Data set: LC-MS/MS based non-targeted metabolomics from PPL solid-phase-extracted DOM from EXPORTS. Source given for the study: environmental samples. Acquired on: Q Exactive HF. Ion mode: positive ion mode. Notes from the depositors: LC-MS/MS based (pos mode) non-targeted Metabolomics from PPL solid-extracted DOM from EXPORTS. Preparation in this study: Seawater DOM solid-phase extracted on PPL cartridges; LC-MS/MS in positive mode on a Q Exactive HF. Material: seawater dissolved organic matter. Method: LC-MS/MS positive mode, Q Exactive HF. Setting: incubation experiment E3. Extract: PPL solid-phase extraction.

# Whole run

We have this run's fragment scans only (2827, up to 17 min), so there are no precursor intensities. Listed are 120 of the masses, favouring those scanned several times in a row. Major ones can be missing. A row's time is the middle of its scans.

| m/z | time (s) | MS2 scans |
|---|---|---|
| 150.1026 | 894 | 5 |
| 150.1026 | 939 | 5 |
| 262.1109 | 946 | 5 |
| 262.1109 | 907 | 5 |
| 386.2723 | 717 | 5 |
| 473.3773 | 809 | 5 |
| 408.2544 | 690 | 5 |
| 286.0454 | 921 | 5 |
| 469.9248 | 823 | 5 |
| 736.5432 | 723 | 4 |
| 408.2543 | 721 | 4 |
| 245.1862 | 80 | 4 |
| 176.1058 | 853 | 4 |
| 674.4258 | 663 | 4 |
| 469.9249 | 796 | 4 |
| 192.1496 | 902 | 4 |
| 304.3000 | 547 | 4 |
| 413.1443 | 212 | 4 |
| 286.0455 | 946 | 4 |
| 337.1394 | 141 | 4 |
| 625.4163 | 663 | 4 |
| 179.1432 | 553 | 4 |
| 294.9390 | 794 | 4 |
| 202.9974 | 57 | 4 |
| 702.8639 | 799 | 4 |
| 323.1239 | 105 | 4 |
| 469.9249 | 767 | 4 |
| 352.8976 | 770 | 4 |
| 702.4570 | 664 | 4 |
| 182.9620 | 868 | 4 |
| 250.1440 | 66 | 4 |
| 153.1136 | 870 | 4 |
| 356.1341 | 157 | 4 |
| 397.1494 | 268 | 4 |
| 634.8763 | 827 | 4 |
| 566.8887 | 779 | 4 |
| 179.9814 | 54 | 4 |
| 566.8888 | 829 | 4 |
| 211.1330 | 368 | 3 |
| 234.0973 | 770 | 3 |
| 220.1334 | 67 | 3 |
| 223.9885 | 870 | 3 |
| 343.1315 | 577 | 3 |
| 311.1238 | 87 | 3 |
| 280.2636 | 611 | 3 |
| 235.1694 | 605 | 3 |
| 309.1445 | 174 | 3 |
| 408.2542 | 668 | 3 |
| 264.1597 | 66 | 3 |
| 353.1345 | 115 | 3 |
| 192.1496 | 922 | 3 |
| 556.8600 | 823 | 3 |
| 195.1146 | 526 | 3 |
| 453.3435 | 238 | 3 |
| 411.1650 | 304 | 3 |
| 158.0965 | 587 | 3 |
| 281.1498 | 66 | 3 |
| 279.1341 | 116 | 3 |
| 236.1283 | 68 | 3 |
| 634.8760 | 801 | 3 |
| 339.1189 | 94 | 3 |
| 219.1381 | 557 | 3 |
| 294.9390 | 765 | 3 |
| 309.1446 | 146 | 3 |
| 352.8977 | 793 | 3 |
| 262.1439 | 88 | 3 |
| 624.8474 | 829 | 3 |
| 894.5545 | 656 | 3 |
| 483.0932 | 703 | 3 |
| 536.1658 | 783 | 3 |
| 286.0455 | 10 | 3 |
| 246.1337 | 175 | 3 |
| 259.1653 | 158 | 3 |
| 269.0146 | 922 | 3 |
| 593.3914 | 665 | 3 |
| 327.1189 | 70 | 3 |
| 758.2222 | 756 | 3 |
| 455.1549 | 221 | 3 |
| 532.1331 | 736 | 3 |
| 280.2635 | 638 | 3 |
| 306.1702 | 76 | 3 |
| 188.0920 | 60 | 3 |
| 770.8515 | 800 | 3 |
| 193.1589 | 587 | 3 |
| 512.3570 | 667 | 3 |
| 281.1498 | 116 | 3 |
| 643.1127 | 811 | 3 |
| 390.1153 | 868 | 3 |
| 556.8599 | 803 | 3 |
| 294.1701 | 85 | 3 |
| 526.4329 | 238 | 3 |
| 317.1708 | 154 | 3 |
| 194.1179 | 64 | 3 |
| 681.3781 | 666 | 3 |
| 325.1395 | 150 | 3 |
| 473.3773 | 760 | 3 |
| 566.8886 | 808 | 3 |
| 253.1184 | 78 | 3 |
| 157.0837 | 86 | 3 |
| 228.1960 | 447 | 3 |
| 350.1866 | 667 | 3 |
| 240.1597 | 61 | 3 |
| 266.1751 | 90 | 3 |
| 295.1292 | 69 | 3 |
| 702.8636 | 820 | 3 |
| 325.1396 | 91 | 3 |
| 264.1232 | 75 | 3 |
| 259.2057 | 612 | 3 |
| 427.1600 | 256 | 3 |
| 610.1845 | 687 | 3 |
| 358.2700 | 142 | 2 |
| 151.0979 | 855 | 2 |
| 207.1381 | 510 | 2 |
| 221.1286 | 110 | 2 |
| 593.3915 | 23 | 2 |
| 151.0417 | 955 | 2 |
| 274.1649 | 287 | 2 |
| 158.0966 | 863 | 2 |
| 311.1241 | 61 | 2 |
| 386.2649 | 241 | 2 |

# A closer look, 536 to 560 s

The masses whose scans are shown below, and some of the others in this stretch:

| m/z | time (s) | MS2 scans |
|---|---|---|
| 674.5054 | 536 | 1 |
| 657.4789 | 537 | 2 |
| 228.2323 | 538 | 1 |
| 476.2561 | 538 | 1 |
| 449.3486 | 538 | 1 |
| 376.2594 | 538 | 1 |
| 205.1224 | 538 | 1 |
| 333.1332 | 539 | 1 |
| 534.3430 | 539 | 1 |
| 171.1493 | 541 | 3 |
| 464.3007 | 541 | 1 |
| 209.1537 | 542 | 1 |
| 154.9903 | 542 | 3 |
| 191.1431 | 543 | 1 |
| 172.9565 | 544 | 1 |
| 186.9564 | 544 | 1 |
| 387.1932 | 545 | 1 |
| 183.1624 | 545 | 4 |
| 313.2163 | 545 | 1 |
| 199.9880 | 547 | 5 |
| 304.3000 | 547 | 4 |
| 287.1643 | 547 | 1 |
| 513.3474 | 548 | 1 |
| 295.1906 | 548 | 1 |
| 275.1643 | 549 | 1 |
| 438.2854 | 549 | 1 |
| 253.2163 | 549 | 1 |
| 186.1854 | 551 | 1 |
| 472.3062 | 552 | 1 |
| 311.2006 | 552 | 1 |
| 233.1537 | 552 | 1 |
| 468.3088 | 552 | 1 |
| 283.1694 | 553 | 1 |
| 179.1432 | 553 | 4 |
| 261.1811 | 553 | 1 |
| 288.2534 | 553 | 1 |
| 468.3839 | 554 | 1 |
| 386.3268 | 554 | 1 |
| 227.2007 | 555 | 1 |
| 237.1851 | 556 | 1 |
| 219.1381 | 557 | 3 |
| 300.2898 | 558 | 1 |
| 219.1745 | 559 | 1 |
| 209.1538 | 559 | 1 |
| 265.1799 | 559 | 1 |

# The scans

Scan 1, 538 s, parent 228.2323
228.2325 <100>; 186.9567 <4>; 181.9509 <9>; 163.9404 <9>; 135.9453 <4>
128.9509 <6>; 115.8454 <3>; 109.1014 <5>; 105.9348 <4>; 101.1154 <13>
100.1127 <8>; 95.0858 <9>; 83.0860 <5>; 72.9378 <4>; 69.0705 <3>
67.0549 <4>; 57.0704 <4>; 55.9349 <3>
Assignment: Tentative composition C14H30NO+. The call may need more than this one scan.

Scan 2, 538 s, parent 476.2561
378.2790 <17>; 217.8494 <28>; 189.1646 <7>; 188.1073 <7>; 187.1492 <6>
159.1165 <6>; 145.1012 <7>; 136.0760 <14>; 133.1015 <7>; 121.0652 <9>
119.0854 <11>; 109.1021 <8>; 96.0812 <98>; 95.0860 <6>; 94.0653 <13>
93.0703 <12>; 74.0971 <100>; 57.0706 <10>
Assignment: Fragments with one fitting formula: 145.1012 C11H13+, 136.0760 C8H10NO+, 133.1015 C10H13+, 121.0652 C8H9O+, 119.0854 C9H11+, 96.0812 C6H10N+, 95.0860 C7H11+, 94.0653 C6H8N+, 93.0703 C7H9+, 74.0971 C4H12N+. Tentative formulas, best first: C26H39NO5P+ 0.20.

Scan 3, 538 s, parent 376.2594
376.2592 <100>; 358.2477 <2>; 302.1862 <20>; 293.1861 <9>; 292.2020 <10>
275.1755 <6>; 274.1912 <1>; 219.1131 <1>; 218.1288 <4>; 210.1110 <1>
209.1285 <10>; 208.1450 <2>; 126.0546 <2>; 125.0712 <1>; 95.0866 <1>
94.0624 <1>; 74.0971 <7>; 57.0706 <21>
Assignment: [M+H]+ of C21H33N3O3, probably CC(C)(C)C(=O)Nc1cc(NC(=O)C(C)(C)C)cc(NC(=O)C(C)(C)C)c1.
Peak formulas, by exact mass: 57.0706: C4H9+ | 74.0971: C4H12N+ | 126.0546: C6H8NO2+ | 208.1450: C11H18N3O+ | 209.1285: C11H17N2O2+ | 218.1288: C12H16N3O+ | 219.1131: C12H15N2O2+ | 275.1755: C16H23N2O2+ | 292.2020: C16H26N3O2+ | 293.1861: C16H25N2O3+ | 376.2592: precursor
Structure candidates for C21H33N3O3 [M+H]+, most likely first: CC(C)(C)C(=O)Nc1cc(NC(=O)C(C)(C)C)cc(NC(=O)C(C)(C)C)c1 (74%) | something else (26%)

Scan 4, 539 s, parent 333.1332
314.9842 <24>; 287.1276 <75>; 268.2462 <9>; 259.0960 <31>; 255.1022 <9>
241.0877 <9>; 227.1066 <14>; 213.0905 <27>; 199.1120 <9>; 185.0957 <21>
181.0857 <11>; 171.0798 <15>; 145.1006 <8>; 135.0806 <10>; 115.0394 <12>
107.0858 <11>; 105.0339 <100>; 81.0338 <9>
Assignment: Tentative composition C18H21O6+.

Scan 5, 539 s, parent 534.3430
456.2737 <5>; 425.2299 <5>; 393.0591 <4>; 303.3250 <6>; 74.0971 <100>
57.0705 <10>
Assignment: Fragments with one fitting formula: 74.0971 C4H12N+, 57.0705 C4H9+. Tentative formulas, best first: C30H48NO7+ 0.37.

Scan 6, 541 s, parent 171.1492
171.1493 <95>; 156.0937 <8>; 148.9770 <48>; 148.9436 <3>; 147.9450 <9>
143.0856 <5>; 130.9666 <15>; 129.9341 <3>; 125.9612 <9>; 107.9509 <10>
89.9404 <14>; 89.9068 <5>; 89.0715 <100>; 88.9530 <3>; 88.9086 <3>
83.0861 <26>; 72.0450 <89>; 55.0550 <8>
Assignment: [M+H]+ of C9H18N2O; best candidate, uncertain: 3-Cyclohexyl-1,1-dimethylurea, CN(C)C(=O)NC1CCCCC1.
Peak formulas, by exact mass: 55.0550: C4H7+ | 72.0450: C3H6NO+ | 83.0861: C6H11+ | 89.0715: C3H9N2O+ | 171.1493: precursor
Structure candidates for C9H18N2O [M+H]+, most likely first: 3-Cyclohexyl-1,1-dimethylurea, CN(C)C(=O)NC1CCCCC1 (55%) | something else (45%)

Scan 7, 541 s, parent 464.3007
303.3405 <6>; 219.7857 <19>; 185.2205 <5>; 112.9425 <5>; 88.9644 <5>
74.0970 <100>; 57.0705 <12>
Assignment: Tentative composition C26H42NO6+. This scan alone may not settle the call.
Peak formulas, by exact mass: 57.0705: C4H9+ | 74.0970: C4H12N+
Structure candidates for C26H41NO6 [M+H]+, most likely first: CC(CC(=O)NC(CO)C(=O)O)C1CCC2C3C(O)CC4CC(=O)CCC4(C)C3CCC12C (in silico) (10%) | something else (90%)

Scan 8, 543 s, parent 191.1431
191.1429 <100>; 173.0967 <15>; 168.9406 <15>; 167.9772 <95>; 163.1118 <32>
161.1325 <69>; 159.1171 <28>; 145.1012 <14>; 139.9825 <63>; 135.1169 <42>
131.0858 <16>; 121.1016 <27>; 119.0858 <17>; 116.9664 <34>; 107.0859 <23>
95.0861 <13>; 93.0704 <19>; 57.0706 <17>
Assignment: Ion formula C13H19O+; adduct and structure open.
Peak formulas, by exact mass: 57.0706: C4H9+ | 93.0704: C7H9+ | 95.0861: C7H11+ | 107.0859: C8H11+ | 119.0858: C9H11+ | 121.1016: C9H13+ | 131.0858: C10H11+ | 135.1169: C10H15+ | 145.1012: C11H13+ | 159.1171: C12H15+ | 161.1325: C12H17+ | 163.1118: C11H15O+ | 191.1429: precursor

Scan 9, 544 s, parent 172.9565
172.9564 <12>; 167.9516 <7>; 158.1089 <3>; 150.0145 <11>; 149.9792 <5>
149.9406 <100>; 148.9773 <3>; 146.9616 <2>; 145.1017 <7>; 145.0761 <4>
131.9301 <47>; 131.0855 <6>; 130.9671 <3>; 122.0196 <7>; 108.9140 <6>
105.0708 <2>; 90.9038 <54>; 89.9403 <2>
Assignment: Reads as inorganic or metal-containing ion.

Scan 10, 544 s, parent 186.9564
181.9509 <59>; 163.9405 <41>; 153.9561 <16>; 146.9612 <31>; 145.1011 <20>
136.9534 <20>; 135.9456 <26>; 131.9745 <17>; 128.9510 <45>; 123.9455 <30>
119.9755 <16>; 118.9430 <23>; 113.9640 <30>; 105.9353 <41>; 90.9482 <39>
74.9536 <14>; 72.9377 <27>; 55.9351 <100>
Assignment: Reads as inorganic or metal-containing ion.

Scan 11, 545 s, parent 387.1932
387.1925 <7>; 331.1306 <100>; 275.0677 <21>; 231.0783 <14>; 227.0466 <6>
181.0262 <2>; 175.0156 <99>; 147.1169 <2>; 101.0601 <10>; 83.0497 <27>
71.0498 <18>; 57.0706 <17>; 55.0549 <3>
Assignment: Tentative composition C21H27N2O5+.
Peak formulas, by exact mass: 57.0706: C4H9+ | 71.0498: C4H7O+ | 83.0497: C5H7O+ | 101.0601: C5H9O2+ | 227.0466: C12H7N2O3+ | 275.0677: C13H11N2O5+ | 331.1306: C17H19N2O5+ | 387.1925: precursor

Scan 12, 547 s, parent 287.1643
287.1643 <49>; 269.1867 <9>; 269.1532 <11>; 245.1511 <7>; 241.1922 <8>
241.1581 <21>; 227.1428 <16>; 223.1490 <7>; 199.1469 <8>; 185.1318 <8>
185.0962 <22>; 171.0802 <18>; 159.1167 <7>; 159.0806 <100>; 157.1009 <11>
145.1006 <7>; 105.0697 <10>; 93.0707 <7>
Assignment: Ion C18H23O3+, likely [M+H]+ of C18H22O3; structure open. Likely class: Prenol lipids.
Peak formulas, by exact mass: 93.0707: C7H9+ | 105.0697: C8H9+ | 157.1009: C12H13+ | 159.0806: C11H11O+ | 159.1167: C12H15+ | 171.0802: C12H11O+ | 185.0962: C13H13O+ | 223.1490: C17H19+ | 227.1428: C16H19O+ | 287.1643: precursor
Structure candidates for C18H22O3 [M+H]+, most likely first: Cc1ccc2c(c1)C(=O)CC1C(C)(C(=O)O)CCCC21C (10%) | CC(=O)c1ccc2c(c1)C1(C)CCCC2(C)C1CC(=O)O (5%) | something else (85%)

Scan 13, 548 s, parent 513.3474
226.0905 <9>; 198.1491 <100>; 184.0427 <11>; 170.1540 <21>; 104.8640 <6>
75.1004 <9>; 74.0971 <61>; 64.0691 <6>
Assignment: Fragments with one fitting formula: 170.1540 C10H20NO+, 74.0971 C4H12N+.

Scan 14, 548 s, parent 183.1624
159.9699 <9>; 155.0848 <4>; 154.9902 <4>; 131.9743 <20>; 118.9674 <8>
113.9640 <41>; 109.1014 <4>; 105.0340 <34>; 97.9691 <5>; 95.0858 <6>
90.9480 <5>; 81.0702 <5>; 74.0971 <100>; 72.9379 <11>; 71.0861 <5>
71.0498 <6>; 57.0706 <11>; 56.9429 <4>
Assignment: Fragments with one fitting formula: 74.0971 C4H12N+.

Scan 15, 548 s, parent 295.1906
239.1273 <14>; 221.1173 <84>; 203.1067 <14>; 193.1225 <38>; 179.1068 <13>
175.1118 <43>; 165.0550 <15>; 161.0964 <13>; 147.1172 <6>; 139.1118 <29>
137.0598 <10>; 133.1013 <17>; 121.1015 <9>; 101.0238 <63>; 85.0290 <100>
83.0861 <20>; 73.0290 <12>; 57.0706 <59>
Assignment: Ion C17H27O4+, likely [M+H]+ of C17H26O4; structure open.
Peak formulas, by exact mass: 57.0706: C4H9+ | 73.0290: C3H5O2+ | 83.0861: C6H11+ | 85.0290: C4H5O2+ | 101.0238: C4H5O3+ | 121.1015: C9H13+ | 133.1013: C10H13+ | 137.0598: C8H9O2+ | 139.1118: C9H15O+ | 147.1172: C11H15+ | 161.0964: C11H13O+ | 165.0550: C9H9O3+ | 175.1118: C12H15O+ | 179.1068: C11H15O2+ | 193.1225: C12H17O2+ | 221.1173: C13H17O3+

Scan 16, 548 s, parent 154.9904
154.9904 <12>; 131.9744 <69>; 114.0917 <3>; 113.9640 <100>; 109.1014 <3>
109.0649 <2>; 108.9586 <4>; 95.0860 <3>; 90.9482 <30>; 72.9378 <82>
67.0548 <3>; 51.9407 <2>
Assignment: Reads as inorganic or metal-containing ion.

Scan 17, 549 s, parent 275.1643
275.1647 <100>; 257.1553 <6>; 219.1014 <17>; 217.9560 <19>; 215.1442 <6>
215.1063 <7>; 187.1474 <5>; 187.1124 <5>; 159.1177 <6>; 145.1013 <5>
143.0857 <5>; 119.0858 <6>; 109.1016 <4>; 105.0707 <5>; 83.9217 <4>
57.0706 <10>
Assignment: Ion formula C17H23O3+; adduct and structure open.
Peak formulas, by exact mass: 57.0706: C4H9+ | 105.0707: C8H9+ | 109.1016: C8H13+ | 119.0858: C9H11+ | 143.0857: C11H11+ | 145.1013: C11H13+ | 159.1177: C12H15+ | 187.1124: C13H15O+ | 215.1442: C15H19O+ | 219.1014: C13H15O3+ | 257.1553: C17H21O2+ | 275.1647: precursor
Structure candidates for C17H22O3 [M+H]+, most likely first: CC(=O)C1=C(C)C2C(=O)OC3CCC(C)(C)C(=C1)C32C (29%) | something else (71%)

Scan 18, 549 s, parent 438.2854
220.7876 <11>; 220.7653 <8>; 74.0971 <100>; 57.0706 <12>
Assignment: Tentative composition C24H40NO6+. This scan alone may not settle the call.
Peak formulas, by exact mass: 57.0706: C4H9+ | 74.0971: C4H12N+

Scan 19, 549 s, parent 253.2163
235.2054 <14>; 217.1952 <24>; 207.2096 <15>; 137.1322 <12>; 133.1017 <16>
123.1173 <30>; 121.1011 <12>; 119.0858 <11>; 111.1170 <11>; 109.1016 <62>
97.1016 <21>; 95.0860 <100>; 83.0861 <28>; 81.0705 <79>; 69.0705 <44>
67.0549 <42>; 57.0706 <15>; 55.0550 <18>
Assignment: Ion formula C16H29O2+; adduct and structure open. Likely class: Fatty Acyls.
Peak formulas, by exact mass: 55.0550: C4H7+ | 57.0706: C4H9+ | 67.0549: C5H7+ | 69.0705: C5H9+ | 81.0705: C6H9+ | 83.0861: C6H11+ | 95.0860: C7H11+ | 97.1016: C7H13+ | 109.1016: C8H13+ | 111.1170: C8H15+ | 119.0858: C9H11+ | 121.1011: C9H13+ | 123.1173: C9H15+ | 133.1017: C10H13+ | 137.1322: C10H17+ | 217.1952: C16H25+ | 235.2054: C16H27O+

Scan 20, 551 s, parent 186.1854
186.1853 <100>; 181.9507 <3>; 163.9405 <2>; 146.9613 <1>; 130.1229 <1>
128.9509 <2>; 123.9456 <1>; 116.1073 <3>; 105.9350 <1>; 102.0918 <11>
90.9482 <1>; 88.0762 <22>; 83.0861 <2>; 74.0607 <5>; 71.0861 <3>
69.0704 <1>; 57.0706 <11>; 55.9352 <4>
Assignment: [M+H]+ of C11H23NO; probably undecanamide, CCCCCCCCCCC(N)=O or a near isomer.
Peak formulas, by exact mass: 57.0706: C4H9+ | 69.0704: C5H9+ | 71.0861: C5H11+ | 74.0607: C3H8NO+ | 83.0861: C6H11+ | 88.0762: C4H10NO+ | 102.0918: C5H12NO+ | 116.1073: C6H14NO+ | 130.1229: C7H16NO+ | 186.1853: precursor

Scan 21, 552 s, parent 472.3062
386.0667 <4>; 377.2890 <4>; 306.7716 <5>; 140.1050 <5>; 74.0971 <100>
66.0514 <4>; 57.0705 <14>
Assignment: Tentative formulas, best first: C28H42NO5+ 0.58. If C28H42NO5+: assigned ions: 74.0971 C4H12N+, 57.0705 C4H9+.

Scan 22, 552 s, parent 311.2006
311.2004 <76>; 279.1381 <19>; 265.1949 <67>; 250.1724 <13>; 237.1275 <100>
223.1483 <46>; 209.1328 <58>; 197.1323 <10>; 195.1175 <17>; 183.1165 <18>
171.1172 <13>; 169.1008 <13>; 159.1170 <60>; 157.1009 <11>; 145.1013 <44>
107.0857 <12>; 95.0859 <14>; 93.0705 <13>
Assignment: Ion formula C21H27O2+; adduct and structure open.
Peak formulas, by exact mass: 93.0705: C7H9+ | 95.0859: C7H11+ | 107.0857: C8H11+ | 145.1013: C11H13+ | 157.1009: C12H13+ | 159.1170: C12H15+ | 169.1008: C13H13+ | 171.1172: C13H15+ | 183.1165: C14H15+ | 195.1175: C15H15+ | 197.1323: C15H17+ | 209.1328: C16H17+ | 223.1483: C17H19+ | 237.1275: C17H17O+ | 250.1724: C19H22+• | 311.2004: precursor

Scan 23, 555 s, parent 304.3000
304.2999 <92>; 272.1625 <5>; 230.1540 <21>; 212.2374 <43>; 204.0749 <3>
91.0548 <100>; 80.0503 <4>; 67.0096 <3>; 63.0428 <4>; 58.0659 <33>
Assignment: Benzododecinium, CCCCCCCCCCCC[N+](C)(C)Cc1ccccc1 or a close isomer (C21H38N, [M]+).
Peak formulas, by exact mass: 58.0659: C3H8N+ | 80.0503: C5H6N+ | 91.0548: C7H7+ | 212.2374: C14H30N+ | 304.2999: precursor

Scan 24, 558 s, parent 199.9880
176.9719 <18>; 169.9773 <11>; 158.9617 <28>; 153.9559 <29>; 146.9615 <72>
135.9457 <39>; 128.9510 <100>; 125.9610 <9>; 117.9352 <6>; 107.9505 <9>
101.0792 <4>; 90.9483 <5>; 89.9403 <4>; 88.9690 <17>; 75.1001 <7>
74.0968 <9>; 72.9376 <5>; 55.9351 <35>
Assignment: Reads as inorganic or metal-containing ion.

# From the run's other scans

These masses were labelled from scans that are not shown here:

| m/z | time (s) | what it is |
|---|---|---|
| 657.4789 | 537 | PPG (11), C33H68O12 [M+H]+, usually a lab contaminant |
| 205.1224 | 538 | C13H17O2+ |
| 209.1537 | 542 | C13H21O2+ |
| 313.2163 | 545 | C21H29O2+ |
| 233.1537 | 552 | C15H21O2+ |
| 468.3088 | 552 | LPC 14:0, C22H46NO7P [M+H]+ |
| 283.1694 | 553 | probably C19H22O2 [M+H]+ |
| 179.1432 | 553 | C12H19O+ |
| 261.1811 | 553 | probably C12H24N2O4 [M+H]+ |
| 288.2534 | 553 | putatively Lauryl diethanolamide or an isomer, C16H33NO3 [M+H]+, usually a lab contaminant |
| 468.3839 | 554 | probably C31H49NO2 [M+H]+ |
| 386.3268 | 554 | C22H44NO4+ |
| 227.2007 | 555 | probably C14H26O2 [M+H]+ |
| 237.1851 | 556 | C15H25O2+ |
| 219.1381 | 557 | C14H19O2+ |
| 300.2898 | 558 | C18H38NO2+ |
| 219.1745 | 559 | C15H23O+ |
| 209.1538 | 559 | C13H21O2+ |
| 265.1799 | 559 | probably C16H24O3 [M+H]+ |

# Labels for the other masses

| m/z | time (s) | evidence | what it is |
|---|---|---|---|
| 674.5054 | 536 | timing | probably [M+NH4]+ of the molecule that gives 657.4789 (PPG (11)), usually a lab contaminant |
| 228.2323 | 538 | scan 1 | tentatively C14H30NO+ |
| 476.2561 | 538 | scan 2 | not assigned |
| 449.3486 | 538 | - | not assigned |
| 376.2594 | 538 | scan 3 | likely CC(C)(C)C(=O)Nc1cc(NC(=O)C(C)(C)C)cc(NC(=O)C(C)(C)C)c1, C21H33N3O3 [M+H]+, usually a lab contaminant |
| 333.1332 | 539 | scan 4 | tentatively C18H21O6+ |
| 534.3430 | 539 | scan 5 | not assigned |
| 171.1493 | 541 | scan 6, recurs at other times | tentatively 3-Cyclohexyl-1,1-dimethylurea, C9H18N2O [M+H]+ (perhaps background, or a peak's tail) |
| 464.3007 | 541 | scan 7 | tentatively C26H42NO6+ |
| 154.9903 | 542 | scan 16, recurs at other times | probably an inorganic or metal-containing ion (perhaps background, or a peak's tail) |
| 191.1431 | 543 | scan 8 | C13H19O+ |
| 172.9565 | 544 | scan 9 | probably an inorganic or metal-containing ion |
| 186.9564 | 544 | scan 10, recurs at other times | probably an inorganic or metal-containing ion (perhaps background, or a peak's tail) |
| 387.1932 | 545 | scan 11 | tentatively C21H27N2O5+ |
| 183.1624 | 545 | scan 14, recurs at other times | not assigned (perhaps background, or a peak's tail) |
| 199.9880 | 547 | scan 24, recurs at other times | probably an inorganic or metal-containing ion (perhaps background, or a peak's tail) |
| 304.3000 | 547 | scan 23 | Benzododecinium or an isomer, C21H38N [M]+, usually a lab contaminant |
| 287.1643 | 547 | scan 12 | probably C18H22O3 [M+H]+ |
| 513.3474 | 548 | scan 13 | not assigned |
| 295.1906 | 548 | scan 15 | probably C17H26O4 [M+H]+ |
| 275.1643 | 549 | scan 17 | C17H23O3+ |
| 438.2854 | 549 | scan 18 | tentatively C24H40NO6+ |
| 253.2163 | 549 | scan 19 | C16H29O2+ |
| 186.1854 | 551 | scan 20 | likely undecanamide or an isomer, C11H23NO [M+H]+ |
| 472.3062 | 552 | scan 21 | not assigned |
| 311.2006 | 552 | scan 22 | C21H27O2+ |

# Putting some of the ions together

- At 537 s, 2 masses probably come from one molecule, PPG (11) (C33H68O12), usually a lab contaminant: 657.4789 [M+H]+ and 674.5054 [M+NH4]+.